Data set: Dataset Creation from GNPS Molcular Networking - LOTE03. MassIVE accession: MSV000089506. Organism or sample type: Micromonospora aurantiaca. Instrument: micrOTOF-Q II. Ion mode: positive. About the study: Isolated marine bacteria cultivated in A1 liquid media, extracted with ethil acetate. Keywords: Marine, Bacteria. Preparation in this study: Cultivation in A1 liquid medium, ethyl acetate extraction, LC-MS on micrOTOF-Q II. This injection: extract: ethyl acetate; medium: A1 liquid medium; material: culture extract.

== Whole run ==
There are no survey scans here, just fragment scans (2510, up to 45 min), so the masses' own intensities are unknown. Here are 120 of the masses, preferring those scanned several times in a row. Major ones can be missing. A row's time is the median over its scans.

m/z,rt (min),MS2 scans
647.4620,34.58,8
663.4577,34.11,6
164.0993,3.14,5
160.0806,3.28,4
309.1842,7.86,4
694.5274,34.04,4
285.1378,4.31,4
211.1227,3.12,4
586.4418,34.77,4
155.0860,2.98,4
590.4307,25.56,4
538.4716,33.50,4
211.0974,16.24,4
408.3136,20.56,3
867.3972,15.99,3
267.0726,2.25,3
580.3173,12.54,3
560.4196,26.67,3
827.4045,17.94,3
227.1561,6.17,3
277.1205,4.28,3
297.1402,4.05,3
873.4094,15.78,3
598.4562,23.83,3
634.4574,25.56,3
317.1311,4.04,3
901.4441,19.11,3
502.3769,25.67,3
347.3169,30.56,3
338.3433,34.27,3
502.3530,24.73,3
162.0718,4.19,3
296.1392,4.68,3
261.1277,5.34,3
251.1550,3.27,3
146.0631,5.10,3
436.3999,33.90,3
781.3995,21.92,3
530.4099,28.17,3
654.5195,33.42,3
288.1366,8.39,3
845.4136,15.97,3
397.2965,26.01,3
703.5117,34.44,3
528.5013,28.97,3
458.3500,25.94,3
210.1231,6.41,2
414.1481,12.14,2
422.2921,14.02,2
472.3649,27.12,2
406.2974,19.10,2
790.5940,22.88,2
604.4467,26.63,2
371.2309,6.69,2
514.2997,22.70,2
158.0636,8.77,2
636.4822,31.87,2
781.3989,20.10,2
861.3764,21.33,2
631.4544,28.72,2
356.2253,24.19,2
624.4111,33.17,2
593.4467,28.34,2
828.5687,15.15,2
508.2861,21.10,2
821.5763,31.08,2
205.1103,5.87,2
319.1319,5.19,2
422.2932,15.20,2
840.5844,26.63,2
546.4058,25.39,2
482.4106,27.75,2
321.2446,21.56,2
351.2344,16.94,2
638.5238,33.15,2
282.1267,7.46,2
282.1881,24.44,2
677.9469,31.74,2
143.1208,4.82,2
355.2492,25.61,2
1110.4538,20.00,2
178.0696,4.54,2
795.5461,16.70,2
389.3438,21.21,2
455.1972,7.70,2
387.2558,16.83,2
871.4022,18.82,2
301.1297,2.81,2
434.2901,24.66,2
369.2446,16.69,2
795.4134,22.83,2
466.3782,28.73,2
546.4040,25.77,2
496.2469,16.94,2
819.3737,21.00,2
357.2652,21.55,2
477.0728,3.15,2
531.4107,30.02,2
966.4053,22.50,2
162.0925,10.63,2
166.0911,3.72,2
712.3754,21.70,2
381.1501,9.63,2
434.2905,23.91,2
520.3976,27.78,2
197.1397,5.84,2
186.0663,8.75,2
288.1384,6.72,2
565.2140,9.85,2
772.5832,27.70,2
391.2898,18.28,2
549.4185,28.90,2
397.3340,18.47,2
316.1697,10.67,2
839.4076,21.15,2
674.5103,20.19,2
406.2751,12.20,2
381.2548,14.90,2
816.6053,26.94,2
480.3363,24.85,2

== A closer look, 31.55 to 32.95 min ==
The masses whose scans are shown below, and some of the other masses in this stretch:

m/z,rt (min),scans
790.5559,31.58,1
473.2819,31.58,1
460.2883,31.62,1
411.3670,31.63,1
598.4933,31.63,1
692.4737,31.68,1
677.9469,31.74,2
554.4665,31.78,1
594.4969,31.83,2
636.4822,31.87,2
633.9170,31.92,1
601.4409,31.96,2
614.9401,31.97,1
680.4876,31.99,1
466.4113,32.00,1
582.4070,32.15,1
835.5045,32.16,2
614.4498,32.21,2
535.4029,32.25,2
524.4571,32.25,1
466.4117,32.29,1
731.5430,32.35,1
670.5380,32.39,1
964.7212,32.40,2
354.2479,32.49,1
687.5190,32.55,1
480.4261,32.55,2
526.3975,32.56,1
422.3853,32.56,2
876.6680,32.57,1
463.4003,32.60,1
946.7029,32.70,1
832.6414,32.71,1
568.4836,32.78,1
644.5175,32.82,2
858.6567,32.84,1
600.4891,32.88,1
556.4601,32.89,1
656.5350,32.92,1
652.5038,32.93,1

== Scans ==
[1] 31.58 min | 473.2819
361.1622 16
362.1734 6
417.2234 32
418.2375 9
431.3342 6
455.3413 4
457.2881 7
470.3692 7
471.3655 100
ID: Tentative composition C24H41O9+. This spectrum alone may not be enough to confirm it.

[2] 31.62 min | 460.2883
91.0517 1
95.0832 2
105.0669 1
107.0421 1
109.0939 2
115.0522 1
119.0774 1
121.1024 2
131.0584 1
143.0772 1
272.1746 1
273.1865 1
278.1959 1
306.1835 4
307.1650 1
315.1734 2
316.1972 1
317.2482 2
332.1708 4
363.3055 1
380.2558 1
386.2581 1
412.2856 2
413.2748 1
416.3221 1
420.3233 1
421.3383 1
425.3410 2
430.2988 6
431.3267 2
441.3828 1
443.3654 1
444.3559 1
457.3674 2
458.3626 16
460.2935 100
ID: Losses from the precursor: CH4S to 412.2856. By mass alone: 121.1024 C9H13+.

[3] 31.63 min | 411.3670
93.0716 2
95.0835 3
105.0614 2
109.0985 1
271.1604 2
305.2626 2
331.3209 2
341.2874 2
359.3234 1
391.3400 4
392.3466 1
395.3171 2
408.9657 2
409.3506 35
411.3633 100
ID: By mass alone: 93.0716 C7H9+. Candidate ion formulas, none certain: C29H47O+, score 0.22.

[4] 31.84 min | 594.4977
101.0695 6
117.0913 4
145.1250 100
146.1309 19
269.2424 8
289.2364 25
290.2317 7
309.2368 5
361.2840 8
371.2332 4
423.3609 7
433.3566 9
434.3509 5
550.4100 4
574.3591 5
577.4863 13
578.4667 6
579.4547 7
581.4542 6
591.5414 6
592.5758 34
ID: The ion is C32H68NO8+. This scan alone may not settle the call.

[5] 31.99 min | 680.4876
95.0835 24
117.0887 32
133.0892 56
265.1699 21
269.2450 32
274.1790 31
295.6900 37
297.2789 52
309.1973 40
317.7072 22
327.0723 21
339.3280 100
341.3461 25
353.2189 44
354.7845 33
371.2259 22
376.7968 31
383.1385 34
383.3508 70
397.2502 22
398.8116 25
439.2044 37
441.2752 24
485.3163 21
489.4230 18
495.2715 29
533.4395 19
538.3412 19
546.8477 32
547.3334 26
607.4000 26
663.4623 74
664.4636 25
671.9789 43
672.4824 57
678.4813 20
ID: Losses from the precursor: NH3 to 663.4623.

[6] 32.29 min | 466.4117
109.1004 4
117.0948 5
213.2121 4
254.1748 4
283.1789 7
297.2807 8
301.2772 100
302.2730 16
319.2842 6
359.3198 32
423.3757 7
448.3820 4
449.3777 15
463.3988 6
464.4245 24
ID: Tentative composition C25H56NO6+. This scan alone may not settle the call. Some main peaks are unassigned, so the spectrum may be mixed.

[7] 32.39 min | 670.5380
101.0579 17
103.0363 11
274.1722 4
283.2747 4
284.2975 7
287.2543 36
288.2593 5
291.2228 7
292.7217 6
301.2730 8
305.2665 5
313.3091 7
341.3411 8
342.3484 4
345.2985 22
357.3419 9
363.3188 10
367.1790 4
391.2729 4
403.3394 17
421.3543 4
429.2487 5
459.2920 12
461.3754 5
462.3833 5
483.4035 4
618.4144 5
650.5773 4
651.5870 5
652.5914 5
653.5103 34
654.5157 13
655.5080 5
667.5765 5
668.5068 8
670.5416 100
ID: Losses from the precursor: NH3 to 653.5103. Candidate ion formulas, none certain: C37H72N3O7+, score 0.28.

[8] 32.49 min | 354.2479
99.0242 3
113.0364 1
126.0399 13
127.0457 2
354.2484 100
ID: Tentative composition C20H36NO2S+. This scan alone may not settle the call.

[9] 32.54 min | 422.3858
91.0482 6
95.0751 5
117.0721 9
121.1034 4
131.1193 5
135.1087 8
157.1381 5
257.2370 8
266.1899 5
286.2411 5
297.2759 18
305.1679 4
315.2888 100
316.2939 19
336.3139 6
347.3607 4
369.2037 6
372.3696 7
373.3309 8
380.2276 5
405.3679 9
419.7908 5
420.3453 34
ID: Tentative composition C23H52NO5+. This scan alone may not settle the call.

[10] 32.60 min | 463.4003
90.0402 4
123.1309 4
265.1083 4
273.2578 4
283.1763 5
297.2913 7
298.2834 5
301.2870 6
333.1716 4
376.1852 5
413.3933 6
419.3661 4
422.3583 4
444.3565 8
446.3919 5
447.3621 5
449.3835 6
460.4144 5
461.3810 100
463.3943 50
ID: Candidate ion formulas, none certain: C33H51O+, score 0.09.

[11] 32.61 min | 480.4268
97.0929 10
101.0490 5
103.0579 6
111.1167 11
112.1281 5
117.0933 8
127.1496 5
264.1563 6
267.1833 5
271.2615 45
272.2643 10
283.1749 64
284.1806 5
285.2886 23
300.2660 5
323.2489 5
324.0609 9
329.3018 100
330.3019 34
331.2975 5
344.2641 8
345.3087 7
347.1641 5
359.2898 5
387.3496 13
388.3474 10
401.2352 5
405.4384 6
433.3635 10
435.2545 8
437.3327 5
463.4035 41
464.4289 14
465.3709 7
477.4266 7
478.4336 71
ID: By mass alone: 127.1496 C9H19+, 111.1167 C8H15+.

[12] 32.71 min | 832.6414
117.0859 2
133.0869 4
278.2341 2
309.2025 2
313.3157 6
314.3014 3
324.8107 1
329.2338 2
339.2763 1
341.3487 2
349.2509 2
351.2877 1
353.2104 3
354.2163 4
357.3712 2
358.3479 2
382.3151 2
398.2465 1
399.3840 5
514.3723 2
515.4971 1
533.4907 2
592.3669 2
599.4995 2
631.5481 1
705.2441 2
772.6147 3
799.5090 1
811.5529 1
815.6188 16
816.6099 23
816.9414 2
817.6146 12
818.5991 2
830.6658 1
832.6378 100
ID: Tentative composition C42H90NO14+. This scan alone may not settle the call. (p = 0.78).
Annotated peaks:
- 133.0869 C6H13O3+
- 278.2341 C14H32NO4+
- 329.2338 C18H33O5+
- 349.2509 C25H33O+
- 351.2877 C22H39O3+
- 353.2104 C23H29O3+
- 354.2163 C15H32NO8+
- 357.3712 C23H49O2+
- 358.3479 C25H44N+
- 382.3151 C26H40NO+
- 399.3840 C25H51O3+
- 815.6188 C42H87O14+ loss of NH3
- 816.6099 C41H86NO14+ loss of CH4
- 832.6378 C42H90NO14+ (precursor)

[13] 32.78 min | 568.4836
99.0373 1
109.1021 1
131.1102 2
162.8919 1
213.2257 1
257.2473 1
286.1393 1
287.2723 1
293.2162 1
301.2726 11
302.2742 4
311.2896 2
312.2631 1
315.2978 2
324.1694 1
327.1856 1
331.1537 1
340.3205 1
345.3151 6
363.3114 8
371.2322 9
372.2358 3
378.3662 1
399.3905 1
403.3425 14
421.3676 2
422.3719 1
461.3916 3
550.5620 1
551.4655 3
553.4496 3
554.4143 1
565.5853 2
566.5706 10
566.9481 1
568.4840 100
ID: Tentative composition C30H66NO8+. This scan alone may not settle the call.

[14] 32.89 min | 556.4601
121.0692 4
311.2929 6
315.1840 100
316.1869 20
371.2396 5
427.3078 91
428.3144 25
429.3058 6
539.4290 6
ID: Candidate ion formulas, none certain: C32H62NO6+, score 0.40.

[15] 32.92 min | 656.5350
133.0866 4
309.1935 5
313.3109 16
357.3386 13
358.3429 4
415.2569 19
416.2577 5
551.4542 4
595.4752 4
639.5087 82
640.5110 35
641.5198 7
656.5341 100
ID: Tentatively CCCCCCCCCCCCCCCCOCCOCCOCCOCCOCCOCCOCCOCCOCCO or a related isomer (C34H70O10, [M+NH4]+). (p = 0.52).
Annotated peaks:
- 313.3109 C20H41O2+
- 357.3386 C22H45O3+
- 415.2569 C18H39O10+
- 551.4542 C30H63O8+ loss of C4H11NO2
- 595.4752 C32H67O9+ loss of C2H7NO
- 639.5087 C34H71O10+ loss of NH3
- 656.5341 C34H74NO10+ (precursor)

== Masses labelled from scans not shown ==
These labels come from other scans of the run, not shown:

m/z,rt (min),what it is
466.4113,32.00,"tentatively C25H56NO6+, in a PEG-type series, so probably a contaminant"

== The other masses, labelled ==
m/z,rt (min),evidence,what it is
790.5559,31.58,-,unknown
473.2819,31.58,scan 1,tentatively C24H41O9+
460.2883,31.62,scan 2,unknown
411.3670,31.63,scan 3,unknown
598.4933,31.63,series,"probably an ethoxylated polymer, in a series with steps of C2H4O"
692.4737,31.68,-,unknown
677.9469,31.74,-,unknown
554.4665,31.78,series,"probably an ethoxylated polymer, in a series with steps of C2H4O"
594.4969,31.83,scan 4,"probably C32H68NO8+, in a PEG-type series, so probably a contaminant"
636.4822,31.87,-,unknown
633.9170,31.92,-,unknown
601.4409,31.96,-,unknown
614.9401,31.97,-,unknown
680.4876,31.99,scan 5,unknown
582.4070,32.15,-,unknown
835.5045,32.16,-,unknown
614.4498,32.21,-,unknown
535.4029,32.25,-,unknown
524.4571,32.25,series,"probably an ethoxylated polymer, in a series with steps of C2H4O"
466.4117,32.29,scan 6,tentatively C25H56NO6+ (the spectrum may be mixed)
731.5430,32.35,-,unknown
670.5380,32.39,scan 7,unknown
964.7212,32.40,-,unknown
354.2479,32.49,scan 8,tentatively C20H36NO2S+
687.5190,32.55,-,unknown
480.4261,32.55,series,"probably an ethoxylated polymer, in a series with steps of C2H4O"
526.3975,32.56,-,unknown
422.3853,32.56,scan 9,"tentatively C23H52NO5+, in a PEG-type series, so probably a contaminant"
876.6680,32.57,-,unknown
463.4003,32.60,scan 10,unknown
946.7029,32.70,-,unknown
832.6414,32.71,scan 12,tentatively C42H90NO14+
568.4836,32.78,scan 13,"tentatively C30H66NO8+, in a PEG-type series, so probably a contaminant"
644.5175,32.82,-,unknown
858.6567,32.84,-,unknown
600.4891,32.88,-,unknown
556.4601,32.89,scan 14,unknown
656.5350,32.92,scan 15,"tentatively CCCCCCCCCCCCCCCCOCCOCCOCCOCCOCCOCCOCCOCCOCCO or an isomer, C34H70O10 [M+NH4]+, usually a lab contaminant"
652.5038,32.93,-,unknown